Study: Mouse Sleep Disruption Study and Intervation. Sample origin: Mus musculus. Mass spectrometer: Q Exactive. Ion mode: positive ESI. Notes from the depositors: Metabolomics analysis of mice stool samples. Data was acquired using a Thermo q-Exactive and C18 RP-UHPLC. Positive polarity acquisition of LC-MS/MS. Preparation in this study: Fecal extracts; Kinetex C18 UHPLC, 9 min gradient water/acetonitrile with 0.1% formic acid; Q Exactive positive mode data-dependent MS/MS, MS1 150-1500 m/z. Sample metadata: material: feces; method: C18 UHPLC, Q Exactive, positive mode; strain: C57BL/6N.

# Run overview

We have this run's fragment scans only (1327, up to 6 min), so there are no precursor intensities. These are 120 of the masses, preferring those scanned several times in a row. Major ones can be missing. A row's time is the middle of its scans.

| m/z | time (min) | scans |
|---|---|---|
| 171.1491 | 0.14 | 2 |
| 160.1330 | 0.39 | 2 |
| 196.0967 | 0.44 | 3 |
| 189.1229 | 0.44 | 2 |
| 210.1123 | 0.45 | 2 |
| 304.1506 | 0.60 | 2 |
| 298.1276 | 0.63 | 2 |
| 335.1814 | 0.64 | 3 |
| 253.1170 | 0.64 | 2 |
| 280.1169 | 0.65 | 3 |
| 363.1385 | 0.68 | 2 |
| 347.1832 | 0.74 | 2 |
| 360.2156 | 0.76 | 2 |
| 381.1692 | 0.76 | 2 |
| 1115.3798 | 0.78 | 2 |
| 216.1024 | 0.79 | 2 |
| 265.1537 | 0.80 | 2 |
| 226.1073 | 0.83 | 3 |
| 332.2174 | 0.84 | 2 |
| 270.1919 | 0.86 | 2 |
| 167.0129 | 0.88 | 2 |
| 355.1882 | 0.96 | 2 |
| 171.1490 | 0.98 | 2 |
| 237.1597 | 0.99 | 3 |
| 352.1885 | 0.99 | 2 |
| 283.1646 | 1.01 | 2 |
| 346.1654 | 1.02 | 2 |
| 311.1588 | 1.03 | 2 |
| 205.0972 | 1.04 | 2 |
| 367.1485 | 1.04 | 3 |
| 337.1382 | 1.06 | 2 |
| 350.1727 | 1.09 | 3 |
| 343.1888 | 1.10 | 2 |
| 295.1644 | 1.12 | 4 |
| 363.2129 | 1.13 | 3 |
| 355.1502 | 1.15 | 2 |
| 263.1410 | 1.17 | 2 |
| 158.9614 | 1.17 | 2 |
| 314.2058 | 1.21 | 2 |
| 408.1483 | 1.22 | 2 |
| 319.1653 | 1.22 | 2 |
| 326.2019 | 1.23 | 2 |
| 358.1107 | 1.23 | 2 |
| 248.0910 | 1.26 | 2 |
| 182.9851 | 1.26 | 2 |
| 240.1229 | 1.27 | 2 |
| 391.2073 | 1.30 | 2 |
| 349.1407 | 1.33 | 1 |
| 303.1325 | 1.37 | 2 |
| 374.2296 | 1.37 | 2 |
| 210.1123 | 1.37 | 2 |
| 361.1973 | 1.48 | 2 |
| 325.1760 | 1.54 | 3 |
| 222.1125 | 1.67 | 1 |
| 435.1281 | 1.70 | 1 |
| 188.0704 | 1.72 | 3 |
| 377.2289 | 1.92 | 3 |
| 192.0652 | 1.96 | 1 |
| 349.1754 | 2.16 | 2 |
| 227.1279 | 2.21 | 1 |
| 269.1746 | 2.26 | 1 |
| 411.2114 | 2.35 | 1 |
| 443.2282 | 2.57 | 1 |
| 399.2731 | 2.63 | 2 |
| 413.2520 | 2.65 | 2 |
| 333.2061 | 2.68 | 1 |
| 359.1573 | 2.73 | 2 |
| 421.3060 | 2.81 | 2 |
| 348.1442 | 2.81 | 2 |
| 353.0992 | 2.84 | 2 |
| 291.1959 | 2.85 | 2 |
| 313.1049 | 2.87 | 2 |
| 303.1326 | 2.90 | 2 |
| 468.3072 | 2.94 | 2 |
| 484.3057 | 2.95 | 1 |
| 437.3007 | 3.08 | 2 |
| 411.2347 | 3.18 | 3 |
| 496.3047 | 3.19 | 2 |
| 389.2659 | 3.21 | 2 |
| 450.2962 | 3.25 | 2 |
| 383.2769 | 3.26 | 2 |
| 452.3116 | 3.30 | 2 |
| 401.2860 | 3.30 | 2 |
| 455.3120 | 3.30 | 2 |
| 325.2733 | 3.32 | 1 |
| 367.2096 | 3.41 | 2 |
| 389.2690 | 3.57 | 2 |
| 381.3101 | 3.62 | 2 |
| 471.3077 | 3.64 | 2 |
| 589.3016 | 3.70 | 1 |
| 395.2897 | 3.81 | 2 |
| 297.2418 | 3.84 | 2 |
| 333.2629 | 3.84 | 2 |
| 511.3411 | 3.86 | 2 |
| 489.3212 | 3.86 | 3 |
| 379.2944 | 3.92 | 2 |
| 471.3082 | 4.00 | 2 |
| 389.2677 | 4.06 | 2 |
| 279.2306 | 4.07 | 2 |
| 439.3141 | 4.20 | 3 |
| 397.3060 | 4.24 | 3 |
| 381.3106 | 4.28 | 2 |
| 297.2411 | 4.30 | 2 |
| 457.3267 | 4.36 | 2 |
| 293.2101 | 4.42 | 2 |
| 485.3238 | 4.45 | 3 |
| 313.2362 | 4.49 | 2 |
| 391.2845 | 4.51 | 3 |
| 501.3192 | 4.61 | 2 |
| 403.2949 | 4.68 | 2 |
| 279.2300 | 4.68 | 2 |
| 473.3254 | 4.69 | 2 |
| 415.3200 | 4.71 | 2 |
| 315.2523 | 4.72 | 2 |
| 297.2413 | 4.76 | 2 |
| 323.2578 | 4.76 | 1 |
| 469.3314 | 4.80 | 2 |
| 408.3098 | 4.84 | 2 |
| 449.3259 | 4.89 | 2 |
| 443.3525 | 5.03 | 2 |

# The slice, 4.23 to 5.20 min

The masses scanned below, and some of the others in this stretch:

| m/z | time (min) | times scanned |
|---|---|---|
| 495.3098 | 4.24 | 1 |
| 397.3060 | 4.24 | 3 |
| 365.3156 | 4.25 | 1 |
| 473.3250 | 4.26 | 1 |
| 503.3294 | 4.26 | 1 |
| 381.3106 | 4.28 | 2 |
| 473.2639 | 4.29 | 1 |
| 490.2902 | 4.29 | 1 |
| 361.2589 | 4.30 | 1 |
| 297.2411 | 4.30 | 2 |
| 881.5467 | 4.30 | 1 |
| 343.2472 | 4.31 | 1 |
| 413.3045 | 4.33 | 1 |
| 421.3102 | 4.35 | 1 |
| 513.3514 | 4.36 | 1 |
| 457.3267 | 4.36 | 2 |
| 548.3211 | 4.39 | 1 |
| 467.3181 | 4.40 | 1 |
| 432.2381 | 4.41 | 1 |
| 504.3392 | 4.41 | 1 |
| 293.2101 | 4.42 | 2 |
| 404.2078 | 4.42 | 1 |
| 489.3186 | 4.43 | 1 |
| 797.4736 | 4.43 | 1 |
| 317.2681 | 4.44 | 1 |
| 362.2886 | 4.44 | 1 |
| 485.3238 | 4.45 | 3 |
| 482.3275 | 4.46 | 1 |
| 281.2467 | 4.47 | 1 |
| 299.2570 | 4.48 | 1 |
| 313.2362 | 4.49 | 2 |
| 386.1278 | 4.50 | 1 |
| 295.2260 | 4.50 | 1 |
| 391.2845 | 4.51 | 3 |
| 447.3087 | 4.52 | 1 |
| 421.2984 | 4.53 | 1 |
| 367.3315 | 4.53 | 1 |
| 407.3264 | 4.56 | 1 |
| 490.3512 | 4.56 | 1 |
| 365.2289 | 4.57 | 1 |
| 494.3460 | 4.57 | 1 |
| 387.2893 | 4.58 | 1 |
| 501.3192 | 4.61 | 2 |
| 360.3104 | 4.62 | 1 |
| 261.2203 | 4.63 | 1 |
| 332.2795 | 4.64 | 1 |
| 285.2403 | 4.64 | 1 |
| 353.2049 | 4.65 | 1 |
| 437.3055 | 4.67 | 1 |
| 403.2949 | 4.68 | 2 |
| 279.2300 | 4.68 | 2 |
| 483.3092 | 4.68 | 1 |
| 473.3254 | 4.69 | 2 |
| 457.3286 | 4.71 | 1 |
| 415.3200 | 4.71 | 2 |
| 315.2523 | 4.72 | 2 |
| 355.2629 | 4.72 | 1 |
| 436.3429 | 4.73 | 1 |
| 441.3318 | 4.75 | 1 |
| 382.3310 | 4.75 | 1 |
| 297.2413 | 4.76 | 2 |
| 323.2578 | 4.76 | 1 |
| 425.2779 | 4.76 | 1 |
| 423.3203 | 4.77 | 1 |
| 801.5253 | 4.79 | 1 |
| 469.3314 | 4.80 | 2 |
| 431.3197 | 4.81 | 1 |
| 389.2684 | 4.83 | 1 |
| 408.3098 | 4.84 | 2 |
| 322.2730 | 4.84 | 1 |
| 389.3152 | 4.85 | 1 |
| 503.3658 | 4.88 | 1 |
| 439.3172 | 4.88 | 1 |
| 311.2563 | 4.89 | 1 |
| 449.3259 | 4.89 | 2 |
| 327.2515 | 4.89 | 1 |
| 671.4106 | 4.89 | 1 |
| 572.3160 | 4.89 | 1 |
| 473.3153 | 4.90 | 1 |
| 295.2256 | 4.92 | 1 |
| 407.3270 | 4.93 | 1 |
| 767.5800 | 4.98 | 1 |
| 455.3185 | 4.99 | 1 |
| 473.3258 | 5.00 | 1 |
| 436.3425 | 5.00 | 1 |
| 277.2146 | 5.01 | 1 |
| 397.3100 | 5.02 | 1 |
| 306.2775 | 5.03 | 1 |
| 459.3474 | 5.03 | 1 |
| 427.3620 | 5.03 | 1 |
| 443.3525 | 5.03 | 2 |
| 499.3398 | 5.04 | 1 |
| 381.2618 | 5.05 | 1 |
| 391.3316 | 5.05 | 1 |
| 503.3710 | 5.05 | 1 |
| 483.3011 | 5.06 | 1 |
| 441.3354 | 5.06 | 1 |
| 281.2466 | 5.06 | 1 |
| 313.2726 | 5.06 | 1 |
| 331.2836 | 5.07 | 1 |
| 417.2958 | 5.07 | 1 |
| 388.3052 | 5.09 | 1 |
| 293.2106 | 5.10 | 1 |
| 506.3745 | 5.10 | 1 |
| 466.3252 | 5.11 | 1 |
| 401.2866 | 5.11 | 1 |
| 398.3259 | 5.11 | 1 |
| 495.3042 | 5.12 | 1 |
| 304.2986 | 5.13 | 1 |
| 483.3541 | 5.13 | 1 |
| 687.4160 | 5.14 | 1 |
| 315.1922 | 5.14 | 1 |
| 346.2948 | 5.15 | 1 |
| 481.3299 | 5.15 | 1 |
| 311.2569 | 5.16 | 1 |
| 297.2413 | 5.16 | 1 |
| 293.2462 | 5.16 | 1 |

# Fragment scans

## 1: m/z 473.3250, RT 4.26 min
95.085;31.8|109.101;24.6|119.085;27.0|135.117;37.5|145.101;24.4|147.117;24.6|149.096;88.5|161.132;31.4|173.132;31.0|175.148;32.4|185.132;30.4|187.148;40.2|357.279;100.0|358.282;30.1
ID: C29H45O5+; most likely C29H44O5 as [M+H]+. No structure assigned.
Fragment ions:
  95.085 C7H11+
  109.101 C8H13+
  119.085 C9H11+
  135.117 C10H15+
  145.101 C11H13+
  147.117 C11H15+
  149.096 C10H13O+
  161.132 C12H17+
  173.132 C13H17+
  175.148 C13H19+
  185.132 C14H17+
  187.148 C14H19+
  357.279 C24H37O2+ (C5H8O3 lost)

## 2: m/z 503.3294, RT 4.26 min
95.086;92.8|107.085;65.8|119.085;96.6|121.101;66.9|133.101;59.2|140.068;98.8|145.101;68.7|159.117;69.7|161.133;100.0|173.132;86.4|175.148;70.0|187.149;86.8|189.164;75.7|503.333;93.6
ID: Low-mass fragments fit 173.132 C13H17+, 161.133 C12H17+, 159.117 C12H15+, 145.101 C11H13+, 133.101 C10H13+, 121.101 C9H13+, 119.085 C9H11+, 107.085 C8H11+, 95.086 C7H11+. No formula scored well. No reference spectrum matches.

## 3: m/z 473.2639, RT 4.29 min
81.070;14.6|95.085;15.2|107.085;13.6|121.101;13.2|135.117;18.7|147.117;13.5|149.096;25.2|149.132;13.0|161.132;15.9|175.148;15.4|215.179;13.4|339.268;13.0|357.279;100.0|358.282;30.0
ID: Ion formula probably C24H42O7P+.
Possible structures for C24H41O7P [M+H]+ (probability):
  CC(CCC(=O)O)C1CCC2C3C(O)CC4CC(OP(=O)(O)O)CCC4(C)C3CCC12C 0.18
  CC(CCC(=O)O)C1CCC2C3CCC4CC(OP(=O)(O)O)CCC4(C)C3CC(O)C12C 0.17
  CC(CCC(=O)O)C1CCC2C3C(OP(=O)(O)O)CC4CC(O)CCC4(C)C3CCC12C 0.06
  other 0.59
Fragment ions:
  81.070 C6H9+
  95.085 C7H11+
  107.085 C8H11+
  121.101 C9H13+
  135.117 C10H15+
  147.117 C11H15+
  149.096 C10H13O+
  149.132 C11H17+
  161.132 C12H17+
  175.148 C13H19+
  215.179 C16H23+

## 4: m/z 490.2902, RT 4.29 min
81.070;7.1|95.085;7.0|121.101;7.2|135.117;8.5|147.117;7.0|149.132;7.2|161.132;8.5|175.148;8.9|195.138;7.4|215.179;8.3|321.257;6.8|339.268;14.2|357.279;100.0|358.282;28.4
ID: Ion formula C24H45NO7P+; adduct and structure open. Likely class: Steroids and steroid derivatives.
Fragment ions:
  81.070 C6H9+
  95.085 C7H11+
  121.101 C9H13+
  135.117 C10H15+
  147.117 C11H15+
  149.132 C11H17+
  161.132 C12H17+
  175.148 C13H19+
  195.138 C12H19O2+
  215.179 C16H23+

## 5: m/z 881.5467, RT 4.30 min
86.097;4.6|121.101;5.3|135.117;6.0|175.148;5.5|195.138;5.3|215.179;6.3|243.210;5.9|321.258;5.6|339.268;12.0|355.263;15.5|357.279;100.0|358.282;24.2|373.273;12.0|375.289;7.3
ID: Low-mass fragments fit 135.117 C10H15+, 121.101 C9H13+. No formula scored well. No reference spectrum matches.

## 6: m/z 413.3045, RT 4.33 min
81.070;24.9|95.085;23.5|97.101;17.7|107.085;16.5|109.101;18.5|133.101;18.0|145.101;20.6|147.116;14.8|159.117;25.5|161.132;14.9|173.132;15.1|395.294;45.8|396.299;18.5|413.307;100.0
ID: Ion formula C27H41O3+; adduct and structure open. Likely class: Steroids and steroid derivatives.
Fragment ions:
  81.070 C6H9+
  95.085 C7H11+
  97.101 C7H13+
  107.085 C8H11+
  109.101 C8H13+
  133.101 C10H13+
  145.101 C11H13+
  147.116 C11H15+
  159.117 C12H15+
  161.132 C12H17+
  173.132 C13H17+
  395.294 C27H39O2+ (H2O lost)
  413.307 C27H41O3+ (precursor)

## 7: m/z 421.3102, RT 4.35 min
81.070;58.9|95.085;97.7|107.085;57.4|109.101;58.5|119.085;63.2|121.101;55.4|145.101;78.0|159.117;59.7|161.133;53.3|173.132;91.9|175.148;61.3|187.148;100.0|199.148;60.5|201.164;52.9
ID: Low-mass fragments fit 173.132 C13H17+, 161.133 C12H17+, 159.117 C12H15+, 145.101 C11H13+, 121.101 C9H13+, 119.085 C9H11+, 109.101 C8H13+, 107.085 C8H11+, 95.085 C7H11+, 81.070 C6H9+. No formula scored well. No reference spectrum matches.

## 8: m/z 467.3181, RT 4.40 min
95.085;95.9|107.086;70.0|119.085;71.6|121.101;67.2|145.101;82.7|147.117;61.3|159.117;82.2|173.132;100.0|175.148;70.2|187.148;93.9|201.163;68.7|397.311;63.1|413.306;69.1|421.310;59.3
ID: Ion formula C30H43O4+; adduct and structure open.
Fragment ions:
  95.085 C7H11+
  107.086 C8H11+
  119.085 C9H11+
  121.101 C9H13+
  145.101 C11H13+
  147.117 C11H15+
  159.117 C12H15+
  173.132 C13H17+
  175.148 C13H19+
  187.148 C14H19+
  201.163 C15H21+
  397.311 C27H41O2+ (C3H2O2 lost)
  413.306 C27H41O3+ (C3H2O lost)
  421.310 C29H41O2+ (CH2O2 lost)

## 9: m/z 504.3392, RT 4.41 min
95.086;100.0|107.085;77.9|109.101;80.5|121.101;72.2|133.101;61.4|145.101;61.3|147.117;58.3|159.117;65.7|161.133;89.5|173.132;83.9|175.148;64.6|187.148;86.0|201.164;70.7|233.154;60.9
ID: C30H47O6+; most likely C30H46O6 as [M+H]+. No structure assigned. What was isolated is the M+1 isotope of that ion.

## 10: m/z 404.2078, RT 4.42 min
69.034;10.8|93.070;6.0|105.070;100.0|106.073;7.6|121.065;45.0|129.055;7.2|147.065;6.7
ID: Ion formula C22H30NO6+; adduct and structure open.
Fragment ions:
  69.034 C4H5O+
  93.070 C7H9+
  105.070 C8H9+
  121.065 C8H9O+
  129.055 C6H9O3+
  147.065 C6H11O4+

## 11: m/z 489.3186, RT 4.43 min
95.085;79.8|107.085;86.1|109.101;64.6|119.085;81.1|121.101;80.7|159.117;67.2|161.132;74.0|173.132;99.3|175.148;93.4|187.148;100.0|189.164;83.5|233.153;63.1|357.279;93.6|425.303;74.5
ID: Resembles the [M+H]+ spectrum of ilexgeninA (CC1CCC2(C(=O)O)CCC3(C)C(=CCC4C5(C)CCC(O)C(C)(C(=O)O)C5CCC43C)C2C1(C)O, m/z 503.3367); the precursor differs by -CH2. Likely C29H44O6, observed as [M+H]+. The formula is firmer than the structure.
Fragment ions:
  95.085 C7H11+
  107.085 C8H11+
  109.101 C8H13+
  119.085 C9H11+
  121.101 C9H13+
  159.117 C12H15+
  161.132 C12H17+
  173.132 C13H17+
  175.148 C13H19+
  187.148 C14H19+
  189.164 C14H21+
  233.153 C15H21O2+
  425.303 C28H41O3+ (CH2O2 + H2O lost)

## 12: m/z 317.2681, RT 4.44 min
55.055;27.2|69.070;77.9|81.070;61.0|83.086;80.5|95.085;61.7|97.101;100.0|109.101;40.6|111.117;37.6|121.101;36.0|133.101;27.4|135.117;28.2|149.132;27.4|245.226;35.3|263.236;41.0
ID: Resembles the [M+H]+ spectrum of 16-hydroxypalmitic acid (O=C(O)CCCCCCCCCCCCCCCO, m/z 273.2424); the precursor differs by +C2H4O. Likely C18H36O4, observed as [M+H]+. The formula is firmer than the structure.
Fragment ions:
  55.055 C4H7+
  69.070 C5H9+
  81.070 C6H9+
  83.086 C6H11+
  95.085 C7H11+
  97.101 C7H13+
  109.101 C8H13+
  111.117 C8H15+
  121.101 C9H13+
  135.117 C10H15+
  149.132 C11H17+
  263.236 C18H31O+ (3 H2O lost)

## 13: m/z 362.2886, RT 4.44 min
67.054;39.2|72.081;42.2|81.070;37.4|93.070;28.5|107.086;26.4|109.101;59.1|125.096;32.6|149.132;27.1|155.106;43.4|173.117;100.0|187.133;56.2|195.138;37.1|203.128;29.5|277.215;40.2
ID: Ion formula C19H40NO5+; adduct and structure open. Likely class: Fatty Acyls.
Fragment ions:
  67.054 C5H7+
  81.070 C6H9+
  93.070 C7H9+
  107.086 C8H11+
  109.101 C8H13+
  125.096 C8H13O+
  149.132 C11H17+
  155.106 C9H15O2+
  173.117 C9H17O3+ (C10H23NO2 lost)
  187.133 C10H19O3+ (C9H21NO2 lost)
  195.138 C12H19O2+
  203.128 C10H19O4+ (C9H21NO lost)
  277.215 C18H29O2+

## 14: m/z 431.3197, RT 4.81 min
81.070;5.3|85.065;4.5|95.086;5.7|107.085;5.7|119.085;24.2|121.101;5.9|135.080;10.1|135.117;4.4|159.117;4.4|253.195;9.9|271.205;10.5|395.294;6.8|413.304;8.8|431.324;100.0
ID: Low-mass fragments fit 159.117 C12H15+, 135.117 C10H15+, 121.101 C9H13+, 119.085 C9H11+, 107.085 C8H11+, 95.086 C7H11+, 81.070 C6H9+. No formula scored well. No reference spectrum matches.

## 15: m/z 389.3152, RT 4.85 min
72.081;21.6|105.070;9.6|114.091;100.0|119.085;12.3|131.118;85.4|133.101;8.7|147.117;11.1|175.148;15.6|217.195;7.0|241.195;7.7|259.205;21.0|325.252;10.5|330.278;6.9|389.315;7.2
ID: Low-mass fragments fit 147.117 C11H15+, 133.101 C10H13+, 119.085 C9H11+, 105.070 C8H9+, 72.081 C4H10N+. Formula candidates: C24H41N2O2+ 0.49. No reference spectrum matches.

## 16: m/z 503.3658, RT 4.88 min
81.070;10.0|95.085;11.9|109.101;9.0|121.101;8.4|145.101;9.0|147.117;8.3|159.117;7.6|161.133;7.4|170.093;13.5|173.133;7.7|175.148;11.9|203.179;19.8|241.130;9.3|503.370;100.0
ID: Low-mass fragments fit 173.133 C13H17+, 161.133 C12H17+, 159.117 C12H15+, 147.117 C11H15+, 145.101 C11H13+, 121.101 C9H13+, 109.101 C8H13+, 95.085 C7H11+, 81.070 C6H9+. No formula scored well. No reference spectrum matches.

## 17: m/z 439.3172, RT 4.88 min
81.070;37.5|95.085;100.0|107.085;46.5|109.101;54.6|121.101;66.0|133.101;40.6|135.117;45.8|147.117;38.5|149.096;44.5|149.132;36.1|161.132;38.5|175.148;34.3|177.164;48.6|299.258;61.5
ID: Ion formula probably C29H43O3+.
Fragment ions:
  81.070 C6H9+
  95.085 C7H11+
  107.085 C8H11+
  109.101 C8H13+
  121.101 C9H13+
  133.101 C10H13+
  135.117 C10H15+
  147.117 C11H15+
  149.096 C10H13O+
  149.132 C11H17+
  161.132 C12H17+
  175.148 C13H19+
  177.164 C13H21+
  299.258 C18H35O3+ (C11H8 lost)

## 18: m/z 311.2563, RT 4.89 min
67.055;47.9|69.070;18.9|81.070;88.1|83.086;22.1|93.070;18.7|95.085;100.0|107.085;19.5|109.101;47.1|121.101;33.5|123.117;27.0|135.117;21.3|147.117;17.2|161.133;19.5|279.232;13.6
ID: Ion formula C19H35O3+; adduct and structure open. A better scan would help confirm this.
Fragment ions:
  67.055 C5H7+
  69.070 C5H9+
  81.070 C6H9+
  83.086 C6H11+
  93.070 C7H9+
  95.085 C7H11+
  107.085 C8H11+
  109.101 C8H13+
  121.101 C9H13+ (C10H22O3 lost)
  123.117 C9H15+ (C10H20O3 lost)
  135.117 C10H15+ (C9H20O3 lost)
  147.117 C11H15+
  161.133 C12H17+
  279.232 C18H31O2+ (CH4O lost)

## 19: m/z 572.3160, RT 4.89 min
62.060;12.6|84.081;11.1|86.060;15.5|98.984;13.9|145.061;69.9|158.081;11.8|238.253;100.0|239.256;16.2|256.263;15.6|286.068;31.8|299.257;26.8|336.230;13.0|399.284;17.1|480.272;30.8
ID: Low-mass fragments fit 86.060 C4H8NO+, 84.081 C5H10N+, 62.060 C2H8NO+. No formula scored well. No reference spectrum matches.

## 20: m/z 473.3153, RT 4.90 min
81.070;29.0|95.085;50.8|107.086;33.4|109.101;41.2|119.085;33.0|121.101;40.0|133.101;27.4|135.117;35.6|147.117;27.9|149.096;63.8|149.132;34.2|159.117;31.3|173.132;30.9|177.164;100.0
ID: Formula candidates: C31H41N2O2+ 0.57. The first would be C31H40N2O2 as [M+H]+. Under C31H41N2O2+: fragments: 177.164 C13H21+, 173.132 C13H17+, 159.117 C12H15+, 149.132 C11H17+, 149.096 C10H13O+, 147.117 C11H15+, 135.117 C10H15+, 133.101 C10H13+, 121.101 C9H13+, 119.085 C9H11+, 109.101 C8H13+, 107.086 C8H11+, 95.085 C7H11+, 81.070 C6H9+. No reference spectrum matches.

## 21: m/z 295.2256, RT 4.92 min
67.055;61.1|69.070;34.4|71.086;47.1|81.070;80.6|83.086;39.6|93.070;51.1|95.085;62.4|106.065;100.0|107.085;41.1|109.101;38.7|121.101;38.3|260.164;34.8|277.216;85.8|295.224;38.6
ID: Ion formula C18H31O3+; adduct and structure open.
Fragment ions:
  67.055 C5H7+
  69.070 C5H9+
  71.086 C5H11+
  81.070 C6H9+
  83.086 C6H11+
  93.070 C7H9+
  95.085 C7H11+
  107.085 C8H11+ (C10H20O3 lost)
  109.101 C8H13+ (C10H18O3 lost)
  121.101 C9H13+ (C9H18O3 lost)
  277.216 C18H29O2+ (H2O lost)
  295.224 C18H31O3+ (precursor)

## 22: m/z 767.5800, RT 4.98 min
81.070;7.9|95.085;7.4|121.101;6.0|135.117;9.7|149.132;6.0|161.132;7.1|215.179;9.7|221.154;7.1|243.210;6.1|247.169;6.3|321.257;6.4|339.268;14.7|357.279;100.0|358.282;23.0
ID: C48H79O7+; most likely C48H78O7 as [M+H]+. No structure assigned. Likely class: Steroids and steroid derivatives.
Possible structures for C48H78O7 [M+H]+ (probability):
  CC(CCC(=O)OC1CCC2(C)C(C1)CC(O)C1C2CCC2(C)C(C(C)CCC(=O)O)CCC12)C1CCC2C3C(O)CC4CC(O)CCC4(C)C3CCC12C 0.12
  CC(CCC(=O)OC1CCC2(C)C(CCC3C2CC(O)C2(C)C(C(C)CCC(=O)O)CCC32)C1)C1CCC2C3CCC4CC(O)CCC4(C)C3CC(O)C12C 0.08
  CC(CCC(=O)O)C1CCC2C3C(O)CC4CC(OC(=O)CCC(C)C5CCC6C7CCC8CC(O)CCC8(C)C7CC(O)C56C)CCC4(C)C3CCC12C 0.03
  CC(CCC(=O)OC1CCC2(C)C(C1)CC(O)C1C2CCC2(C)C(C(C)CCC(=O)O)CCC12)C1CCC2C3CC(O)C4CC(O)CCC4(C)C3CCC12C 0.03
  CC(CCC(=O)OC1CC2CC(O)CCC2(C)C2CCC3(C)C(C(C)CCC(=O)O)CCC3C12)C1CCC2C3C(O)CC4CC(O)CCC4(C)C3CCC12C 0.03
  other 0.71
Fragment ions:
  81.070 C6H9+
  95.085 C7H11+
  121.101 C9H13+
  135.117 C10H15+
  149.132 C11H17+
  161.132 C12H17+
  215.179 C16H23+
  221.154 C14H21O2+
  243.210 C18H27+
  247.169 C16H23O2+
  321.257 C24H33+
  339.268 C24H35O+
  357.279 C24H37O2+

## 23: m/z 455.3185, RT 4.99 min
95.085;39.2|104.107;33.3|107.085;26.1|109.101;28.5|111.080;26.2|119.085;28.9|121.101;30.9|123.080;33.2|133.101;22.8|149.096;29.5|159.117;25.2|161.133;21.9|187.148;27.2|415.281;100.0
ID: Ion formula C29H43O4+; adduct and structure open. A better scan would help confirm this.
Fragment ions:
  95.085 C7H11+
  107.085 C8H11+
  109.101 C8H13+
  111.080 C7H11O+
  119.085 C9H11+
  121.101 C9H13+
  123.080 C8H11O+
  133.101 C10H13+
  149.096 C10H13O+
  159.117 C12H15+
  161.133 C12H17+
  187.148 C14H19+
  415.281 C26H39O4+ (C3H4 lost)

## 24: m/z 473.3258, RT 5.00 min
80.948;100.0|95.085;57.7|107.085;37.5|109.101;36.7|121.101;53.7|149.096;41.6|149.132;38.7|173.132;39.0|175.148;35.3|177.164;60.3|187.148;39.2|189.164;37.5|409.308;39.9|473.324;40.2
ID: C29H45O5+; most likely C29H44O5 as [M+H]+. No structure assigned.
Fragment ions:
  95.085 C7H11+
  107.085 C8H11+
  109.101 C8H13+
  121.101 C9H13+
  149.096 C10H13O+
  149.132 C11H17+
  173.132 C13H17+
  175.148 C13H19+
  177.164 C13H21+
  187.148 C14H19+
  189.164 C14H21+
  409.308 C28H41O2+ (CH2O2 + H2O lost)
  473.324 C29H45O5+ (precursor)

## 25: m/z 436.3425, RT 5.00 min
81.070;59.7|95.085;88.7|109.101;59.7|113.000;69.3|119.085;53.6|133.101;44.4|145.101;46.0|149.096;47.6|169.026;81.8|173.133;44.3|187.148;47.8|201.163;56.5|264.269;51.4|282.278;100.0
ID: Ion formula probably C26H46NO4+.
Fragment ions:
  81.070 C6H9+
  95.085 C7H11+
  109.101 C8H13+
  119.085 C9H11+
  133.101 C10H13+
  145.101 C11H13+
  149.096 C10H13O+
  173.133 C13H17+
  187.148 C14H19+
  201.163 C15H21+
  264.269 C18H34N+ (C8H12O4 lost)
  282.278 C18H36NO+ (C8H10O3 lost)

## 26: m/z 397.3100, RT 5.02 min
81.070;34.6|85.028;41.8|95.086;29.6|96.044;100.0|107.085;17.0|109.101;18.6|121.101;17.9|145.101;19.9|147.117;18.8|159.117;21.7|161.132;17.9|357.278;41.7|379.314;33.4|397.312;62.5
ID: Ion formula C27H41O2+; adduct and structure open.
Fragment ions:
  81.070 C6H9+
  85.028 C4H5O2+
  95.086 C7H11+
  107.085 C8H11+
  109.101 C8H13+
  121.101 C9H13+
  145.101 C11H13+
  147.117 C11H15+
  159.117 C12H15+
  161.132 C12H17+
  357.278 C24H37O2+ (C3H4 lost)
  397.312 C27H41O2+ (precursor)

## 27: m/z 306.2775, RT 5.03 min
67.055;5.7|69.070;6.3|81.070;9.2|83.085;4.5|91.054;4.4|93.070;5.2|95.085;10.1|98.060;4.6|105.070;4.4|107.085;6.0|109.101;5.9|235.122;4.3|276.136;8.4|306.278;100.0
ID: Ion formula probably C20H36NO+. A better scan would help confirm this.
Fragment ions:
  67.055 C5H7+
  69.070 C5H9+
  81.070 C6H9+
  83.085 C6H11+
  91.054 C7H7+
  93.070 C7H9+
  95.085 C7H11+
  98.060 C5H8NO+
  105.070 C8H9+
  107.085 C8H11+ (C12H25NO lost)
  109.101 C8H13+ (C12H23NO lost)
  306.278 C20H36NO+ (precursor)

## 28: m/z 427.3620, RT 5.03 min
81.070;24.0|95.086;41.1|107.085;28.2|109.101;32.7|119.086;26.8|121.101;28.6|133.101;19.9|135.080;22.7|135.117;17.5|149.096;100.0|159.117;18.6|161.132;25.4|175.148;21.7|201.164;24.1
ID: Formula candidates: C23H47N4O3+ 0.71. The first would be C23H46N4O3 as [M+H]+. Under C23H47N4O3+: peaks explained: 201.164 C15H21+, 175.148 C13H19+, 161.132 C12H17+, 159.117 C12H15+, 149.096 C10H13O+, 135.117 C10H15+, 135.080 C9H11O+, 133.101 C10H13+, 121.101 C9H13+, 119.086 C9H11+, 109.101 C8H13+, 107.085 C8H11+, 95.086 C7H11+, 81.070 C6H9+. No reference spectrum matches. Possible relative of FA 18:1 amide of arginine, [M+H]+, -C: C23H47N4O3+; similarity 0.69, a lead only.

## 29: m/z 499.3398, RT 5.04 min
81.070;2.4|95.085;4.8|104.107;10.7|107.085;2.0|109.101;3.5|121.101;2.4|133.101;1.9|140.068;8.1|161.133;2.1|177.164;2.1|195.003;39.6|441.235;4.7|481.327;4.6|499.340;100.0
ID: Ion formula probably C31H47O5+. A better scan would help confirm this.

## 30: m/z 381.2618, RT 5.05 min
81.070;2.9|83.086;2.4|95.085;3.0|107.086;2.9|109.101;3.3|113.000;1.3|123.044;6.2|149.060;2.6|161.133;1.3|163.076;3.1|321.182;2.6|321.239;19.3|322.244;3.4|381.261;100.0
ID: Ion formula probably C20H38NaO5+. Another ion of the same compound would help confirm this.
Fragment ions:
  81.070 C6H9+
  83.086 C6H11+
  95.085 C7H11+
  107.086 C8H11+
  109.101 C8H13+
  123.044 C7H7O2+
  149.060 C9H9O2+
  161.133 C12H17+
  163.076 C10H11O2+
  321.239 C18H34NaO3+ (C2H4O2 lost)
  381.261 C20H38NaO5+ (precursor)

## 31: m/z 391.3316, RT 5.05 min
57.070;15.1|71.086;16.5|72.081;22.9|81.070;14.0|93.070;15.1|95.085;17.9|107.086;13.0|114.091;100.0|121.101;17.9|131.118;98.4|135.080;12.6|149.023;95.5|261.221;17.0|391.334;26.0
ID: C24H43N2O2+; most likely C24H42N2O2 as [M+H]+. No structure assigned.
Fragment ions:
  57.070 C4H9+
  71.086 C5H11+
  72.081 C4H10N+
  81.070 C6H9+
  93.070 C7H9+
  95.085 C7H11+
  107.086 C8H11+
  114.091 C6H12NO+
  121.101 C9H13+
  131.118 C6H15N2O+
  135.080 C9H11O+
  261.221 C18H29O+ (C6H14N2O lost)
  391.334 C24H43N2O2+ (precursor)

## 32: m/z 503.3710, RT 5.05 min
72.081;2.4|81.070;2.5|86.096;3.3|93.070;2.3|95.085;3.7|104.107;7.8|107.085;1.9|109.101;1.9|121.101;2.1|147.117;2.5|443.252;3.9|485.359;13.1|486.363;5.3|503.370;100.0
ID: Mass differences fit H2O to 485.359. Low-mass fragments fit 147.117 C11H15+, 121.101 C9H13+, 109.101 C8H13+, 107.085 C8H11+, 104.107 C5H14NO+, 95.085 C7H11+, 93.070 C7H9+, 86.096 C5H12N+, 81.070 C6H9+, 72.081 C4H10N+. Often a marker: 104.107 (choline), 86.096 (leucine or isoleucine immonium); isomers are possible. Formula candidates: C26H51N2O7+ 0.18. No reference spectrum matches.

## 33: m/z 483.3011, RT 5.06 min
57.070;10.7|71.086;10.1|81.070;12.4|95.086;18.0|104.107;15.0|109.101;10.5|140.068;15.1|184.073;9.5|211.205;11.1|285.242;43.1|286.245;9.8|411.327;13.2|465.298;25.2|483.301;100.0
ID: Low-mass fragments fit 109.101 C8H13+, 104.107 C5H14NO+, 95.086 C7H11+, 81.070 C6H9+, 71.086 C5H11+, 57.070 C4H9+. Often a marker: 104.107 (choline); isomers are possible. No formula scored well. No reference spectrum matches.

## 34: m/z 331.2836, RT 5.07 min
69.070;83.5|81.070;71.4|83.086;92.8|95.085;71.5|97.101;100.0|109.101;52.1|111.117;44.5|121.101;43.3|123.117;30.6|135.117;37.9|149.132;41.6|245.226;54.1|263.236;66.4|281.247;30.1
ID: C19H39O4+; most likely C19H38O4 as [M+H]+. No structure assigned.
Possible structures for C19H38O4 [M+H]+ (probability):
  methyl 9,18-dihydroxyoctadecanoate, COC(=O)CCCCCCCC(O)CCCCCCCCCO 0.18
  methyl 10,18-dihydroxyoctadecanoate, COC(=O)CCCCCCCCC(O)CCCCCCCCO 0.16
  methyl 9,10-dihydroxyoctadecanoate, CCCCCCCCC(O)C(O)CCCCCCCC(=O)OC 0.04
  other 0.62
Fragment ions:
  69.070 C5H9+
  81.070 C6H9+
  83.086 C6H11+
  95.085 C7H11+
  97.101 C7H13+
  109.101 C8H13+
  111.117 C8H15+
  121.101 C9H13+
  123.117 C9H15+
  135.117 C10H15+
  149.132 C11H17+
  245.226 C18H29+
  263.236 C18H31O+
  281.247 C18H33O2+

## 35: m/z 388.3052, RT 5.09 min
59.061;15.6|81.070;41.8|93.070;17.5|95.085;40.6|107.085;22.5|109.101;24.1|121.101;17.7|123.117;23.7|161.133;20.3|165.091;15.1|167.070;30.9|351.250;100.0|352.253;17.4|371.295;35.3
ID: Ion formula probably C21H42NO5+. Another ion of the same compound would help confirm this.
Fragment ions:
  81.070 C6H9+
  93.070 C7H9+
  95.085 C7H11+
  107.085 C8H11+
  109.101 C8H13+
  121.101 C9H13+
  123.117 C9H15+
  161.133 C12H17+
  165.091 C10H13O2+
  167.070 C9H11O3+

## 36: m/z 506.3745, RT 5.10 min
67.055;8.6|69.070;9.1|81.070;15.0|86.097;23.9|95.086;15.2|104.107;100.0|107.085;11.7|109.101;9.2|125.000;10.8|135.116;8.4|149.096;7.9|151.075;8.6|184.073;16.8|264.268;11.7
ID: Low-mass fragments fit 135.116 C10H15+, 109.101 C8H13+, 107.085 C8H11+, 104.107 C5H14NO+, 95.086 C7H11+, 86.097 C5H12N+, 81.070 C6H9+, 69.070 C5H9+, 67.055 C5H7+. Often a marker: 104.107 (choline); isomers are possible. No formula scored well. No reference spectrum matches.

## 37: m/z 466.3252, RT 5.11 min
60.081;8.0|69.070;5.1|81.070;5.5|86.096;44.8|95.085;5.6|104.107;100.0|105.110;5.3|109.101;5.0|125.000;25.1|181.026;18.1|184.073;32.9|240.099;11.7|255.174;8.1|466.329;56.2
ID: Probably LPC O-15:1, C23H48NO6P, as [M+H]+. A better scan would help confirm this.
Fragment ions:
  60.081 C3H10N+
  69.070 C5H9+
  81.070 C6H9+
  86.096 C5H12N+
  95.085 C7H11+
  104.107 C5H14NO+
  109.101 C8H13+
  125.000 C2H6O4P+
  181.026 C5H10O5P+
  184.073 C5H15NO4P+
  240.099 C8H19NO5P+
  255.174 C18H23O+
  466.329 C23H49NO6P+ (precursor)

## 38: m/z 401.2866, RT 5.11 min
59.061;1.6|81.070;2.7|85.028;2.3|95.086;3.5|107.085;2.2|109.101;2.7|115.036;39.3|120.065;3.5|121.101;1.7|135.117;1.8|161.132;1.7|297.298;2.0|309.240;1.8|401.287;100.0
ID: C20H42NaO6+; most likely C20H42O6 as [M+Na]+. No structure assigned.
Fragment ions:
  81.070 C6H9+
  85.028 C4H5O2+
  95.086 C7H11+
  107.085 C8H11+
  109.101 C8H13+
  115.036 C3H8NaO3+
  121.101 C9H13+
  135.117 C10H15+
  161.132 C12H17+
  309.240 C17H34NaO3+ (C3H8O3 lost)
  401.287 C20H42NaO6+ (precursor)

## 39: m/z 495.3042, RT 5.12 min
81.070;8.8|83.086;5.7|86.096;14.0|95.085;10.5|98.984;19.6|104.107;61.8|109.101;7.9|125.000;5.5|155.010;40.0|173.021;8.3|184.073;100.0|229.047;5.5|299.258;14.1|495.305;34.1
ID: Low-mass fragments fit 109.101 C8H13+, 104.107 C5H14NO+, 95.085 C7H11+, 86.096 C5H12N+, 83.086 C6H11+, 81.070 C6H9+. Often a marker: 104.107 (choline); isomers are possible. No formula scored well. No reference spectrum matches.

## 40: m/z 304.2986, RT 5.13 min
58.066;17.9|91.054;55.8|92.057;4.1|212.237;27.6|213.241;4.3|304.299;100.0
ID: Likely Benzododecinium, CCCCCCCCCCCC[N+](C)(C)Cc1ccccc1 or a close isomer (C21H38N, [M]+). Likely class: Benzene and substituted derivatives.
Fragment ions:
  58.066 C3H8N+
  91.054 C7H7+
  212.237 C14H30N+ (C7H8 lost)
  304.299 C21H38N+ (precursor)

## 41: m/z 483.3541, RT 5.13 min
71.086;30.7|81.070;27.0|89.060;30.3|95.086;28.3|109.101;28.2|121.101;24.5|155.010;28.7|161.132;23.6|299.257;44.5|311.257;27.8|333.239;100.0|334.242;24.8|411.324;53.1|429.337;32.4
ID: Ion formula probably C23H52N2O6P+. Another ion of the same compound would help confirm this.
Fragment ions:
  71.086 C5H11+
  81.070 C6H9+
  95.086 C7H11+
  109.101 C8H13+
  121.101 C9H13+
  155.010 C3H8O5P+
  161.132 C12H17+
  299.257 C18H35O3+

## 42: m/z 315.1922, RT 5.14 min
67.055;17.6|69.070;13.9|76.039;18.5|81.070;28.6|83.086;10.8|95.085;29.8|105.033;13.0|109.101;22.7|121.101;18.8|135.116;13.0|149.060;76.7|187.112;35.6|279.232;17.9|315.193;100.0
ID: C20H27O3+; most likely C20H26O3 as [M+H]+. No structure assigned.
Possible structures for C20H26O3 [M+H]+ (probability):
  CC(C)c1ccc2c(c1)C(=O)CC1C(C)(C(=O)O)CCCC21C 0.15
  CC(C)c1ccc2c(c1)C(=O)CC1C(C)(OC=O)CCCC21C 0.05
  other 0.80
Fragment ions:
  67.055 C5H7+
  69.070 C5H9+
  81.070 C6H9+
  83.086 C6H11+
  95.085 C7H11+
  105.033 C7H5O+
  109.101 C8H13+
  121.101 C9H13+ (C11H14O3 lost)
  135.116 C10H15+ (C10H12O3 lost)
  149.060 C9H9O2+ (C11H18O lost)
  187.112 C13H15O+ (C7H12O2 lost)
  315.193 C20H27O3+ (precursor)

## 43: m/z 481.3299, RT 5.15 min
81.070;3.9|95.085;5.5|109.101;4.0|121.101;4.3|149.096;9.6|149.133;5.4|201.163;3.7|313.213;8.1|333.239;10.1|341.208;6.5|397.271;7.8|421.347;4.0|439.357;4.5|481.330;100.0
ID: Ion formula probably C29H46NaO4+.
Fragment ions:
  81.070 C6H9+
  95.085 C7H11+
  109.101 C8H13+
  121.101 C9H13+
  149.096 C10H13O+
  149.133 C11H17+
  201.163 C15H21+
  313.213 C19H30NaO2+ (C10H16O2 lost)
  333.239 C19H34NaO3+ (C10H12O lost)
  341.208 C20H30NaO3+ (C9H16O lost)
  481.330 C29H46NaO4+ (precursor)

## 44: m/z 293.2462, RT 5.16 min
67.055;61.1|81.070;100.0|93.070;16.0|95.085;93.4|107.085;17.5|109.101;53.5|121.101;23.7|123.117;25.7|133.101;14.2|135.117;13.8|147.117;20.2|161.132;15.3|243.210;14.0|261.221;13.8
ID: Tentatively the lipid FA 18:3 methyl ester (C19H32O2, [M+H]+).
Fragment ions:
  67.055 C5H7+
  81.070 C6H9+
  93.070 C7H9+
  95.085 C7H11+ (C12H22O2 lost)
  107.085 C8H11+ (C11H22O2 lost)
  109.101 C8H13+ (C11H20O2 lost)
  121.101 C9H13+ (C10H20O2 lost)
  123.117 C9H15+ (C10H18O2 lost)
  133.101 C10H13+ (C9H20O2 lost)
  135.117 C10H15+ (C9H18O2 lost)
  147.117 C11H15+ (C8H18O2 lost)
  161.132 C12H17+ (C7H16O2 lost)
  243.210 C18H27+
  261.221 C18H29O+ (CH4O lost)

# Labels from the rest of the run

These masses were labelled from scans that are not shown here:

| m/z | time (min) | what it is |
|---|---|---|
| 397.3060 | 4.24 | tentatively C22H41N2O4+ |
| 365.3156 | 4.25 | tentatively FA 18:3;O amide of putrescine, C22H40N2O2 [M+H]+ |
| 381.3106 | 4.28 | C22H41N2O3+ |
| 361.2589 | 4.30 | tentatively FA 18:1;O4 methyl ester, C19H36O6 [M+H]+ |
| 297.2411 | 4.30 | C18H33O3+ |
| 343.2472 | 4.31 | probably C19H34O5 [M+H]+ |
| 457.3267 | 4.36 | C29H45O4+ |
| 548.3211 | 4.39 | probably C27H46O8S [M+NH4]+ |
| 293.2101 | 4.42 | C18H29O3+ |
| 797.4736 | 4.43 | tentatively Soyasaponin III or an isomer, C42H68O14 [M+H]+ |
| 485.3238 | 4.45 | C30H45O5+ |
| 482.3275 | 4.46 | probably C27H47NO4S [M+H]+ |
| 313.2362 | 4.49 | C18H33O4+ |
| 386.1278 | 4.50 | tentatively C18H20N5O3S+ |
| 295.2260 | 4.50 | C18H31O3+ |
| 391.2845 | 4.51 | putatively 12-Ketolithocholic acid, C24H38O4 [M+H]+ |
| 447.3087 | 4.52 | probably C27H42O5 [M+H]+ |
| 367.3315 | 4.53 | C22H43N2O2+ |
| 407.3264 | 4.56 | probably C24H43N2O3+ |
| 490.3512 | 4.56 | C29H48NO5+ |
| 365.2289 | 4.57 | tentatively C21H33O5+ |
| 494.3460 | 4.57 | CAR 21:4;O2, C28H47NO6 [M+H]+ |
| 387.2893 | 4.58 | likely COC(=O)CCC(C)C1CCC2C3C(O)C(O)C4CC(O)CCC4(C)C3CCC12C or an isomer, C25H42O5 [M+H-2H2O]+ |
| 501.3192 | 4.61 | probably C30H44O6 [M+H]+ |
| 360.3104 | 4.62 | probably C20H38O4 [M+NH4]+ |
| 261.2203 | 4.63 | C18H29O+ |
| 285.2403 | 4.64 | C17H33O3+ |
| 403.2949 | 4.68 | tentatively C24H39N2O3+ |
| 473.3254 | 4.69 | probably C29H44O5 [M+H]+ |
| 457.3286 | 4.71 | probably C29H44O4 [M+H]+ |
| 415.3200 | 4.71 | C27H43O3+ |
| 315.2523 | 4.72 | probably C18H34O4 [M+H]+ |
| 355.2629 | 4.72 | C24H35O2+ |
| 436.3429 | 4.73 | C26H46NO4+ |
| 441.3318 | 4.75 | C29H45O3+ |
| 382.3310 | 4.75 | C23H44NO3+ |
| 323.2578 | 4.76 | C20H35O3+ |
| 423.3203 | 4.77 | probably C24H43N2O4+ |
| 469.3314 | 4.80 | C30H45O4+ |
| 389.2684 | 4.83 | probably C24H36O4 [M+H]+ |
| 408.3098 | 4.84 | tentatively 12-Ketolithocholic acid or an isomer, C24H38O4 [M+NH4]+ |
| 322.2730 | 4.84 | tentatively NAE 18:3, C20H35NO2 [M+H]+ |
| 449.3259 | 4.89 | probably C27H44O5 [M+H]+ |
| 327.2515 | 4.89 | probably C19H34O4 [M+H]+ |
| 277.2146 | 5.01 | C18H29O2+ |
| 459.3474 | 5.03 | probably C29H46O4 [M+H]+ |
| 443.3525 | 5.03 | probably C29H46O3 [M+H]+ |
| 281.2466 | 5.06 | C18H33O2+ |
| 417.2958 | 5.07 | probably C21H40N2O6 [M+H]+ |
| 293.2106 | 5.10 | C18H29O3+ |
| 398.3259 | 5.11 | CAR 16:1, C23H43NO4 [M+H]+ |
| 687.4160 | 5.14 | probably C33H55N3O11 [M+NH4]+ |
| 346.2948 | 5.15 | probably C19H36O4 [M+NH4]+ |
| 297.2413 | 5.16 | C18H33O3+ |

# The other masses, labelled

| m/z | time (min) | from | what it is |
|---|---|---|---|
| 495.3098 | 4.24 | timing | probably [M+Na]+ of the molecule that gives 473.3250 (C29H44O5) |
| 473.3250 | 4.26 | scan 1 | probably C29H44O5 [M+H]+ |
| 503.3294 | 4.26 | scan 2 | unknown |
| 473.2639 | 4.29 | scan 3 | tentatively C24H42O7P+ |
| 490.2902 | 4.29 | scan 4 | C24H45NO7P+ |
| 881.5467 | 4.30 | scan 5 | unknown |
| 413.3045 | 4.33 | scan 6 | C27H41O3+ |
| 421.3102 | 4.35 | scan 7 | unknown |
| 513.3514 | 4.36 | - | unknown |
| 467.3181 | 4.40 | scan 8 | C30H43O4+ |
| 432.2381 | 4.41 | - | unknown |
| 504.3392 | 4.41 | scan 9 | perhaps an isotope peak of C30H47O6+ |
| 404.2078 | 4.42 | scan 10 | C22H30NO6+ |
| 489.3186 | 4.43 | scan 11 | probably C29H44O6 [M+H]+ |
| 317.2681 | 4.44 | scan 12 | probably C18H36O4 [M+H]+ |
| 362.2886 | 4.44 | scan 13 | C19H40NO5+ |
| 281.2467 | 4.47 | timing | probably [M+H-2H2O]+ of the molecule that gives 317.2681 (C18H36O4) |
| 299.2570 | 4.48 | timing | probably [M+H-H2O]+ of the molecule that gives 317.2681 (C18H36O4) |
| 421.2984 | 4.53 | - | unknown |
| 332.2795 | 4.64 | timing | probably [M+NH4]+ of the molecule that gives 315.2523 (C18H34O4) |
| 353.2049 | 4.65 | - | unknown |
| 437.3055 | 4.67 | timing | probably [M+H-2H2O]+ of the molecule that gives 473.3254 (C29H44O5) |
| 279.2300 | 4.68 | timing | probably [M+H-2H2O]+ of the molecule that gives 315.2523 (C18H34O4) |
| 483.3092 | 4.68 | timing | probably [M+H-H2O]+ of the molecule that gives 501.3192 (C30H44O6) |
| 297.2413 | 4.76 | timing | probably [M+H-H2O]+ of the molecule that gives 315.2523 (C18H34O4) |
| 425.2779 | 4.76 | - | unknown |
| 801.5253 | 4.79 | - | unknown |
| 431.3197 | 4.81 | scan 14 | unknown |
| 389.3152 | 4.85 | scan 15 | unknown |
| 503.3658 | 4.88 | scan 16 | unknown |
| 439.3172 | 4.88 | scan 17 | tentatively C29H43O3+ |
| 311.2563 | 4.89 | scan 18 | probably C19H35O3+ |
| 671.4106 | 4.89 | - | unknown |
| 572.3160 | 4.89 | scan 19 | unknown |
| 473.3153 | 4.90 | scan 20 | unknown |
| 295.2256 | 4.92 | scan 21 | C18H31O3+ |
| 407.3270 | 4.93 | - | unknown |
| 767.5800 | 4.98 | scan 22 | probably C48H78O7 [M+H]+ |
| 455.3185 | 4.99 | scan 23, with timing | probably [M+H-H2O]+ of the molecule that gives 473.3258 (C29H44O5) |
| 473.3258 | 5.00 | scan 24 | probably C29H44O5 [M+H]+ |
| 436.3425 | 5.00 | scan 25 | tentatively C26H46NO4+ |
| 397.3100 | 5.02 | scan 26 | C27H41O2+ |
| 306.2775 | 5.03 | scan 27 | tentatively C20H36NO+ |
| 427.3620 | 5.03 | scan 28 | unknown |
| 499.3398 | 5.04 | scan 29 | tentatively C31H47O5+ |
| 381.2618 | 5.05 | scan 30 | tentatively C20H38NaO5+ |
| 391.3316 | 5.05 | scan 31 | probably C24H42N2O2 [M+H]+ |
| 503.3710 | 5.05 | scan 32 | unknown |
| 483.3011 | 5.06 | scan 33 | unknown |
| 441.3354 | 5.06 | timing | probably [M+H-H2O]+ of the molecule that gives 459.3474 (C29H46O4) |
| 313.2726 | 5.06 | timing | probably [M+H-H2O]+ of the molecule that gives 331.2836 (C19H38O4) |
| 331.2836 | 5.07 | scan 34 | probably C19H38O4 [M+H]+ |
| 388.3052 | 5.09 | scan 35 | tentatively C21H42NO5+ |
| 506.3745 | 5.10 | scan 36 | unknown |
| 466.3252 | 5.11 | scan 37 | likely LPC O-15:1, C23H48NO6P [M+H]+ |
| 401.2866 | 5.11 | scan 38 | probably C20H42O6 [M+Na]+ |
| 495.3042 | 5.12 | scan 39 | unknown |
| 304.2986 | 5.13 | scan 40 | likely Benzododecinium or an isomer, C21H38N [M]+, usually a lab contaminant |
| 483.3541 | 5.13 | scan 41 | tentatively C23H52N2O6P+ |
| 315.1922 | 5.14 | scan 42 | probably C20H26O3 [M+H]+ |
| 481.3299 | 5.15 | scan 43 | tentatively C29H46NaO4+ |
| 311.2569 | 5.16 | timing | probably [M+H-H2O]+ of the molecule that gives 346.2948 (C19H36O4) |
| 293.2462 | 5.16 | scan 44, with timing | tentatively FA 18:3 methyl ester, C19H32O2 [M+H]+, though it may just be [M+H-2H2O]+ of the molecule that gives 346.2948 (C19H36O4) |

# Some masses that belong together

- At 4.26 min, 2 masses probably come from one molecule, C29H44O5: 473.3250 [M+H]+ and 495.3098 [M+Na]+.
- At 4.44 min, 3 masses probably come from one molecule, C18H36O4: 317.2681 [M+H]+, 299.2570 [M+H-H2O]+ and 281.2467 [M+H-2H2O]+.
- At 4.61 min, 2 masses probably come from one molecule, C30H44O6: 501.3192 [M+H]+ and 483.3092 [M+H-H2O]+.
- At 4.69 min, 2 masses probably come from one molecule, C29H44O5: 473.3254 [M+H]+ and 437.3055 [M+H-2H2O]+.
- At 4.72 min, 4 masses probably come from one molecule, C18H34O4: 315.2523 [M+H]+, 332.2795 [M+NH4]+, 297.2413 [M+H-H2O]+ and 279.2300 [M+H-2H2O]+.
- At 5.00 min, 2 masses probably come from one molecule, C29H44O5: 473.3258 [M+H]+ and 455.3185 [M+H-H2O]+.
- At 5.03 min, 2 masses probably come from one molecule, C29H46O4: 459.3474 [M+H]+ and 441.3354 [M+H-H2O]+.
- At 5.07 min, 2 masses probably come from one molecule, C19H38O4: 331.2836 [M+H]+ and 313.2726 [M+H-H2O]+.
- At 5.15 min, 2 masses probably come from one molecule, C19H36O4: 346.2948 [M+NH4]+ and 311.2569 [M+H-H2O]+.